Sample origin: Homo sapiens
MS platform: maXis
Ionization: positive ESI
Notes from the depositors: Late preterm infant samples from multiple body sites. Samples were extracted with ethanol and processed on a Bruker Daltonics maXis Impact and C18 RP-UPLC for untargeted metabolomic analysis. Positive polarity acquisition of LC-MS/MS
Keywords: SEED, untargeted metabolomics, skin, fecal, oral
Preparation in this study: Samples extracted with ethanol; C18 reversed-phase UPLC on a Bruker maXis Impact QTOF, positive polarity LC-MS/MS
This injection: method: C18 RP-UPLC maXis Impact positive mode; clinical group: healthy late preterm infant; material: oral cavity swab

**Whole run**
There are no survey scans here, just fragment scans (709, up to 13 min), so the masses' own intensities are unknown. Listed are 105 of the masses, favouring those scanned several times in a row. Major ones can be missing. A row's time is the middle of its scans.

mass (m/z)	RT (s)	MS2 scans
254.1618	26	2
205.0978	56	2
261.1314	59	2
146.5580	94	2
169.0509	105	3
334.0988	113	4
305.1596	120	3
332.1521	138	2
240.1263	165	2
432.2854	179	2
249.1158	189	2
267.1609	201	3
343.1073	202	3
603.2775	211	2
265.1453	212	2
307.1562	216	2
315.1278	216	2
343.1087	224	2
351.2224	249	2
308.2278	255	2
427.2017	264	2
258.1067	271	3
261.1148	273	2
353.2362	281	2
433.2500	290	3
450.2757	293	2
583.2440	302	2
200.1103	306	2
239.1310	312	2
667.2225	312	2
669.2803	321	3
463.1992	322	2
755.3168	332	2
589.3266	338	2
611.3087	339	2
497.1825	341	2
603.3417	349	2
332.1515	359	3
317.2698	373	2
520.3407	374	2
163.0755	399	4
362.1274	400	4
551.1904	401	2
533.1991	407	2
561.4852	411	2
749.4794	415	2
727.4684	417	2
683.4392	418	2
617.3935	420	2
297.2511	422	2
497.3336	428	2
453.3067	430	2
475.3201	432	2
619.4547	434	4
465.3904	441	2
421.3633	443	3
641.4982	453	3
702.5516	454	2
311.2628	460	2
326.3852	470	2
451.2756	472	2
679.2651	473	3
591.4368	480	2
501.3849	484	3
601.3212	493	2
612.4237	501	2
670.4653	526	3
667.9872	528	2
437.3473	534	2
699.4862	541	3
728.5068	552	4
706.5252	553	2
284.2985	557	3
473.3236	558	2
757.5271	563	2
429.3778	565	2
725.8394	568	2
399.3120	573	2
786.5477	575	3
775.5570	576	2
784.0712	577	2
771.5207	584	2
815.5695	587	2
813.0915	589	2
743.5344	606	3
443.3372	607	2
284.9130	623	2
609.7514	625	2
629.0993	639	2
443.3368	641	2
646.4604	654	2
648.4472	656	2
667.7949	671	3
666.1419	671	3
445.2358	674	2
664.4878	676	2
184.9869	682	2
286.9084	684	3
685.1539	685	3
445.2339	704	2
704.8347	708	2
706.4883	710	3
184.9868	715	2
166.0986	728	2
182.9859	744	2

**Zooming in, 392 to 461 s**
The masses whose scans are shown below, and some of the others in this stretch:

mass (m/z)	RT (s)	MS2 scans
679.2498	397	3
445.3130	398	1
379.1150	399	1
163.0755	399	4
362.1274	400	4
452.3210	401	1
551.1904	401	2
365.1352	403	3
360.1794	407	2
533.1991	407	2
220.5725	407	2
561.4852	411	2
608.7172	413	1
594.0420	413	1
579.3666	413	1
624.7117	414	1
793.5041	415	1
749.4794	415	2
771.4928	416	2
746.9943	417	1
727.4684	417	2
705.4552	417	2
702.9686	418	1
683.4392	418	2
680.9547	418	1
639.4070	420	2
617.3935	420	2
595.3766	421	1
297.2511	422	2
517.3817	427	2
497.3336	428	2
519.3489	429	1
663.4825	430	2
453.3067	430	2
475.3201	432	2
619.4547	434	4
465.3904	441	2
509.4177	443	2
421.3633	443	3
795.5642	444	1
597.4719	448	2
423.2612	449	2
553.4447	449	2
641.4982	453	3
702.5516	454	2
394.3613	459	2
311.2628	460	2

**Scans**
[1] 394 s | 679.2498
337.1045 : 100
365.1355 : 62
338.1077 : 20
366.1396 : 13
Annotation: Ion C38H40NaO10+, likely [2M+Na]+ of C19H20O5; structure open. This ion alone may not settle the call. (p = 0.75)

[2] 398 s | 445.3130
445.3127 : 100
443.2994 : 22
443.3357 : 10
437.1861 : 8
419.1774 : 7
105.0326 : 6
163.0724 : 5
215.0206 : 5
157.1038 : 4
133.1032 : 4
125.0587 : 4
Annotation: Tentative composition C22H46NaO7+. This ion alone may not settle the call.

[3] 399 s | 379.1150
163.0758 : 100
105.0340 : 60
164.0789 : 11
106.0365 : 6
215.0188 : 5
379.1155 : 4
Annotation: Ion C20H20NaO6+, likely [M+Na]+ of C20H20O6; structure open. (p = 0.81). Class: Benzene and substituted derivatives.
Fragment ions: 105.0340 C7H5O+; 163.0758 C10H11O2+; 379.1155 C20H20NaO6+ (precursor)
Ranked candidates for C20H20O6 [M+Na]+: CC(COC(=O)C(C)OC(=O)c1ccccc1)OC(=O)c1ccccc1 (in silico): 0.06; CC(COC(=O)c1ccccc1)OC(=O)C(C)OC(=O)c1ccccc1 (in silico): 0.04; other: 0.90

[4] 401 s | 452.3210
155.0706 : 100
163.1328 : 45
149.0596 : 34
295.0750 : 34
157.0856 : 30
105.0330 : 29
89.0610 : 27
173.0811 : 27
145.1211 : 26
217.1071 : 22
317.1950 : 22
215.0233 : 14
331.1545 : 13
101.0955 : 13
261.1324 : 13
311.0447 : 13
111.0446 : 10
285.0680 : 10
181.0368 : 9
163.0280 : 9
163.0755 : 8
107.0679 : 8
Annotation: Tentatively Bis[2-(2-butoxyethoxy)ethyl] hexandioate, CCCCOCCOCCOC(=O)CCCCC(=O)OCCOCCOCCCC (C22H42O8, [M+NH4]+). (p = 0.65).
Fragment ions: 89.0610 C4H9O2+; 101.0955 C6H13O+; 105.0330 C7H5O+; 111.0446 C6H7O2+; 145.1211 C8H17O2+; 149.0596 C9H9O2+; 155.0706 C8H11O3+; 157.0856 C8H13O3+; 163.0755 C10H11O2+; 163.1328 C8H19O3+; 173.0811 C8H13O4+; 217.1071 C10H17O5+
Ranked candidates for C22H42O8 [M+NH4]+: Bis[2-(2-butoxyethoxy)ethyl] hexandioate, CCCCOCCOCCOC(=O)CCCCC(=O)OCCOCCOCCCC: 0.65; bis[2-[2-(2-methylpropoxy)ethoxy]ethyl] hexanedioate, CC(C)COCCOCCOC(=O)CCCCC(=O)OCCOCCOCC(C)C: 0.05; other: 0.30

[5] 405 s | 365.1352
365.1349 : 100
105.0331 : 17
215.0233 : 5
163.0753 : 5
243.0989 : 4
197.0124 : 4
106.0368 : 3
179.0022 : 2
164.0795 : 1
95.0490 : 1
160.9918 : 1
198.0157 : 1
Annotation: Tentatively Di(propylene glycol) dibenzoate, CC(COCC(C)OC(=O)c1ccccc1)OC(=O)c1ccccc1 (C20H22O5, [M+Na]+). (p = 0.55). Class: Benzene and substituted derivatives.
Fragment ions: 95.0490 C6H7O+; 163.0753 C10H11O2+; 243.0989 C13H16NaO3+; 365.1349 C20H22NaO5+ (precursor)
Ranked candidates for C20H22O5 [M+Na]+: Di(propylene glycol) dibenzoate, CC(COCC(C)OC(=O)c1ccccc1)OC(=O)c1ccccc1: 0.55; 2-(2-benzoyloxypropoxy)propyl benzoate, CC(COC(=O)c1ccccc1)OCC(C)OC(=O)c1ccccc1: 0.16; 2-(1-benzoyloxypropan-2-yloxy)propyl benzoate, CC(COC(=O)c1ccccc1)OC(C)COC(=O)c1ccccc1: 0.07; other: 0.22

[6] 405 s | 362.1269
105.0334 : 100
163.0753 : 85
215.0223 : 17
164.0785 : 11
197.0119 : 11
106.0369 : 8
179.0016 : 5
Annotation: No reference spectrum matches. Formula candidates: C17H21N3O4P+ 0.13.

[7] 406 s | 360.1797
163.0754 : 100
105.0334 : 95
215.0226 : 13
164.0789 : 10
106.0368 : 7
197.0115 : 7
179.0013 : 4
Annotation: Tentatively Di(propylene glycol) dibenzoate, CC(COCC(C)OC(=O)c1ccccc1)OC(=O)c1ccccc1 (C20H22O5, [M+NH4]+). (p = 0.62). Class: Benzene and substituted derivatives.
Fragment ions: 105.0334 C7H5O+; 163.0754 C10H11O2+
Ranked candidates for C20H22O5 [M+NH4]+: Di(propylene glycol) dibenzoate, CC(COCC(C)OC(=O)c1ccccc1)OC(=O)c1ccccc1: 0.62; 2-(2-benzoyloxypropoxy)propyl benzoate, CC(COC(=O)c1ccccc1)OCC(C)OC(=O)c1ccccc1: 0.14; 2-(1-benzoyloxypropan-2-yloxy)propyl benzoate, CC(COC(=O)c1ccccc1)OC(C)COC(=O)c1ccccc1: 0.06; 3-(3-benzoyloxypropoxy)propyl benzoate, O=C(OCCCOCCCOC(=O)c1ccccc1)c1ccccc1: 0.04; other: 0.14

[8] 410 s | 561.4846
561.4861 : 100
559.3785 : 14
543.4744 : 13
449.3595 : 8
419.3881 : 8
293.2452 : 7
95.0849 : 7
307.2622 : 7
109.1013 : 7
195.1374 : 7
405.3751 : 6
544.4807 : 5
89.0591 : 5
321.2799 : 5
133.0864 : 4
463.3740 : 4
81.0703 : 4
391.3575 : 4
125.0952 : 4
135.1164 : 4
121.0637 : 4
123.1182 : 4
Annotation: Ion formula C36H65O4+; adduct and structure open. (p = 1.00). Class: Fatty Acyls.
Fragment ions: 81.0703 C6H9+; 95.0849 C7H11+; 109.1013 C8H13+; 121.0637 C8H9O+; 123.1182 C9H15+; 125.0952 C8H13O+; 135.1164 C10H15+; 195.1374 C12H19O2+; 293.2452 C19H33O2+; 307.2622 C20H35O2+; 321.2799 C21H37O2+; 391.3575 C26H47O2+; 405.3751 C27H49O2+; 419.3881 C28H51O2+; 449.3595 C28H49O4+; 463.3740 C29H51O4+ (C7H14 lost); 543.4744 C36H63O3+ (H2O lost); 561.4861 C36H65O4+ (precursor)

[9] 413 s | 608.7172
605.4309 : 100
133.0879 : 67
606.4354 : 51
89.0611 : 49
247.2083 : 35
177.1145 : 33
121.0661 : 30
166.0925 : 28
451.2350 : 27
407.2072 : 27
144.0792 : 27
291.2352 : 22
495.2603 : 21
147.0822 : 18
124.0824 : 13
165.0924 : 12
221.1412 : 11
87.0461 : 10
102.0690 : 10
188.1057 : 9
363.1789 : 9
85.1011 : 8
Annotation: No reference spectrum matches. No confident formula. Low-mass fragments fit 89.0611 C4H9O2+, 87.0461 C4H7O2+, 85.1011 C6H13+. Often a marker: 89.0611 (polyethylene glycol unit); isomers are possible.

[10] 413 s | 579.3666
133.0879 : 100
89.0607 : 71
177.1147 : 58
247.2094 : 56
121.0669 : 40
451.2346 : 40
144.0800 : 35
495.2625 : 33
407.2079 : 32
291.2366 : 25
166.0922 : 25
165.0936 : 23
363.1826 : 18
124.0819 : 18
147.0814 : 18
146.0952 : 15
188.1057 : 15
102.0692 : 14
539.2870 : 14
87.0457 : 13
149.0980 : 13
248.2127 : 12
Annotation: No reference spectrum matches. No confident formula. Low-mass fragments fit 89.0607 C4H9O2+, 87.0457 C4H7O2+. Often a marker: 89.0607 (polyethylene glycol unit); isomers are possible.

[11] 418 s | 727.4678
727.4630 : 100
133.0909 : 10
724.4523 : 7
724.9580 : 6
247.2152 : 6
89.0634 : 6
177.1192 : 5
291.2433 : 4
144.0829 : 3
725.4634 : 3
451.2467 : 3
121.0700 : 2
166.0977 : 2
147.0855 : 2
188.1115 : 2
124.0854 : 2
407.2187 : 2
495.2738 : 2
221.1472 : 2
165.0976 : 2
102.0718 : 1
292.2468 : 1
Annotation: Tentative composition C37H68NaO12+. This ion alone may not settle the call.

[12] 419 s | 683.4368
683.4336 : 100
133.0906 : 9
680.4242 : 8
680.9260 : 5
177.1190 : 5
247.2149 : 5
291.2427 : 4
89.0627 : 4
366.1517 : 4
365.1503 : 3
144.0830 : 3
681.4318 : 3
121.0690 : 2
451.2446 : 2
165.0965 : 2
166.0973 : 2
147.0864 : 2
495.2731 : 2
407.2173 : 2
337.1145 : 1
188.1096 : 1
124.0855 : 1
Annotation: Tentative composition C35H64NaO11+. A better scan would help confirm this.

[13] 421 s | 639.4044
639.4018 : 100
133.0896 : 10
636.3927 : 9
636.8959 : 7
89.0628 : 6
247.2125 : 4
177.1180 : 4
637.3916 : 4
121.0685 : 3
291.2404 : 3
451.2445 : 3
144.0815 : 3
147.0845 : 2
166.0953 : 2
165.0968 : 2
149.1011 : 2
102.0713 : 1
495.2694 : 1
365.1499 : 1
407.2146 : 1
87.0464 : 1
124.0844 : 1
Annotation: Tentative composition C33H60NaO10+. A better scan would help confirm this.

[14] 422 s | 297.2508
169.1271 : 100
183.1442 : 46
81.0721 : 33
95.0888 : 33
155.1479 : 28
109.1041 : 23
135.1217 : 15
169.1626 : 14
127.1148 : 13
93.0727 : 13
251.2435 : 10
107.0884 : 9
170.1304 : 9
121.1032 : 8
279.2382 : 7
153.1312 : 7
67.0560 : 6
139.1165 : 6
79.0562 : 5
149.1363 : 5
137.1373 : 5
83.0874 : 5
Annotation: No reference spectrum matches. No confident formula. Mass differences fit CH2O2 to 251.2435. Low-mass fragments fit 83.0874 C6H11+, 79.0562 C6H7+, 67.0560 C5H7+.

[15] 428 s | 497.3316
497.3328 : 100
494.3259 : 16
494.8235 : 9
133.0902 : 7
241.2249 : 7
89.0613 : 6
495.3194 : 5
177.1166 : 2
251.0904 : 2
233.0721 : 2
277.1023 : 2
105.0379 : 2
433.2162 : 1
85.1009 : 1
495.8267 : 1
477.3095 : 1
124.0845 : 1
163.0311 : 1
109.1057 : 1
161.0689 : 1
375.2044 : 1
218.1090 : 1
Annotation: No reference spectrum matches. No confident formula. Low-mass fragments fit 89.0613 C4H9O2+, 85.1009 C6H13+. Often a marker: 89.0613 (polyethylene glycol unit); isomers are possible.

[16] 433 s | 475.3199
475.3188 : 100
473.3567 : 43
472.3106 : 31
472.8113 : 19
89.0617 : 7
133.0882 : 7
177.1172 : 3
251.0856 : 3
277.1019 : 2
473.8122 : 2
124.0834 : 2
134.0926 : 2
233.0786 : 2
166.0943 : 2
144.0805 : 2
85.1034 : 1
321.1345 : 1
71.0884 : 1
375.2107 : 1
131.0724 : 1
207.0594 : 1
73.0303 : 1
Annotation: Tentative composition C27H43N2O5+. The call may need more than this one scan.

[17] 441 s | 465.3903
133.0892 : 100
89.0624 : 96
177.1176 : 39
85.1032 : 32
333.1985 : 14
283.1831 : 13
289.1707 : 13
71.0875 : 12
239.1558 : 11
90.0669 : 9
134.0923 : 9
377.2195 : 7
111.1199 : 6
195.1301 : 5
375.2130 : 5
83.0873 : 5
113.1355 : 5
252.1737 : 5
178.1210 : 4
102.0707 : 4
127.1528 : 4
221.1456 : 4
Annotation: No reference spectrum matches. No confident formula. Low-mass fragments fit 85.1032 C6H13+, 83.0873 C6H11+, 71.0875 C5H11+.

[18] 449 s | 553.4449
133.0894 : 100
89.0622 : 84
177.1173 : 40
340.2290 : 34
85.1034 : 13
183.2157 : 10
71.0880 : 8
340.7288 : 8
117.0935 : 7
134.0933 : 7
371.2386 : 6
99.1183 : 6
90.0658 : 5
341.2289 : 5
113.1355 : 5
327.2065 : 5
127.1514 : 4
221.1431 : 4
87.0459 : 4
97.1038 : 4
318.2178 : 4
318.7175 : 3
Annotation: Tentative composition C28H61N2O8+. This ion alone may not settle the call. Much of the strong signal is not assigned to this ion.

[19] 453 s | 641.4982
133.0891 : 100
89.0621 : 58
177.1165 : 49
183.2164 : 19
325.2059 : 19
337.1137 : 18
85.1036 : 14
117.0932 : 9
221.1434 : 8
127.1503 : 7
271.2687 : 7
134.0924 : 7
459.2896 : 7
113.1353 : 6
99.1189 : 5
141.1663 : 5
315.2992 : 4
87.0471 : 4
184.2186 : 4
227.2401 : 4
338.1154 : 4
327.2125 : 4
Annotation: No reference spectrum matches. No confident formula. Low-mass fragments fit 127.1503 C9H19+, 99.1189 C7H15+.

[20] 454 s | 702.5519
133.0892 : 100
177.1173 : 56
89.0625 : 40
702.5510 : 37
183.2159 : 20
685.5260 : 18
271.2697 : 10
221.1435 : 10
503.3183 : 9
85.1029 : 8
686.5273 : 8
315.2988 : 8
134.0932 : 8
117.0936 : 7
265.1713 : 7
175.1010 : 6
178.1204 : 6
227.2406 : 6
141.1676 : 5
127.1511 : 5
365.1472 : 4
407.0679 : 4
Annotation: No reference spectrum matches. No confident formula. Mass differences fit NH3 to 685.5260. Low-mass fragments fit 85.1029 C6H13+.

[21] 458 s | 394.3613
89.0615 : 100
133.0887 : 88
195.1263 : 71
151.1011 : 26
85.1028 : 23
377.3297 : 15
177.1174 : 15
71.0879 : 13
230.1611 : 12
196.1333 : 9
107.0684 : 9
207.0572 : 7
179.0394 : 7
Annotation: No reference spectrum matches. No confident formula. Low-mass fragments fit 89.0615 C4H9O2+, 85.1028 C6H13+. Often a marker: 89.0615 (polyethylene glycol unit); isomers are possible.

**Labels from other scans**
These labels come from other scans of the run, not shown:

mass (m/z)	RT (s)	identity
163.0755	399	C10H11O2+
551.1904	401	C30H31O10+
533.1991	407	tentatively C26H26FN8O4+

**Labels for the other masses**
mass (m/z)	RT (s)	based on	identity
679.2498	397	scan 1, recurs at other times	probably C19H20O5 [2M+Na]+ (perhaps background, or a peak's tail)
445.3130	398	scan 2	tentatively C22H46NaO7+
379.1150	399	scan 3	probably C20H20O6 [M+Na]+
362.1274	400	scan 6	unlabelled
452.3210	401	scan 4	tentatively Bis[2-(2-butoxyethoxy)ethyl] hexandioate, C22H42O8 [M+NH4]+, usually a lab contaminant
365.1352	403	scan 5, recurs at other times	tentatively Di(propylene glycol) dibenzoate, C20H22O5 [M+Na]+, usually a lab contaminant (perhaps background, or a peak's tail)
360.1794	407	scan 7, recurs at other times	tentatively Di(propylene glycol) dibenzoate, C20H22O5 [M+NH4]+, usually a lab contaminant (perhaps background, or a peak's tail)
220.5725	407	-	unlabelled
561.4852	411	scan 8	C36H65O4+
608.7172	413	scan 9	unlabelled
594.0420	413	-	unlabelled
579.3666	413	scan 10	unlabelled
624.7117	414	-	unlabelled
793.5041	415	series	likely a PEG-type polymer or detergent, one of a series with steps of C2H4O
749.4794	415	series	likely a PEG-type polymer or detergent, one of a series with steps of C2H4O
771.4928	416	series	likely a PEG-type polymer or detergent, one of a series with steps of C2H4O
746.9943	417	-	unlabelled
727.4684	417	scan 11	tentatively C37H68NaO12+, in a PEG-type series, so probably a contaminant
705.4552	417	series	likely a PEG-type polymer or detergent, one of a series with steps of C2H4O
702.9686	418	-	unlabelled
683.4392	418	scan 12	tentatively C35H64NaO11+, in a PEG-type series, so probably a contaminant
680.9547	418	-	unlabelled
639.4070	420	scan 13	tentatively C33H60NaO10+
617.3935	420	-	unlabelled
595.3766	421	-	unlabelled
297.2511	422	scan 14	unlabelled
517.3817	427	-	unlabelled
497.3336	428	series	likely a PEG-type polymer or detergent, one of a series with steps of C2H4O
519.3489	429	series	likely a PEG-type polymer or detergent, one of a series with steps of C2H4O
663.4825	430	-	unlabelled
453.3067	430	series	likely a PEG-type polymer or detergent, one of a series with steps of C2H4O
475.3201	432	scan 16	tentatively C27H43N2O5+
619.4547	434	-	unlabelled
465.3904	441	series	likely a PEG-type polymer or detergent, one of a series with steps of C2H4O
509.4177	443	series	likely a PEG-type polymer or detergent, one of a series with steps of C2H4O
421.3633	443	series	likely a PEG-type polymer or detergent, one of a series with steps of C2H4O
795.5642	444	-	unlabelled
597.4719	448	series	likely a PEG-type polymer or detergent, one of a series with steps of C2H4O
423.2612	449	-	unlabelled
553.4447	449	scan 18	tentatively C28H61N2O8+ (the spectrum may be mixed)
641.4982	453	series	likely a PEG-type polymer or detergent, one of a series with steps of C2H4O
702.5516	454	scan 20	unlabelled
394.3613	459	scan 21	unlabelled
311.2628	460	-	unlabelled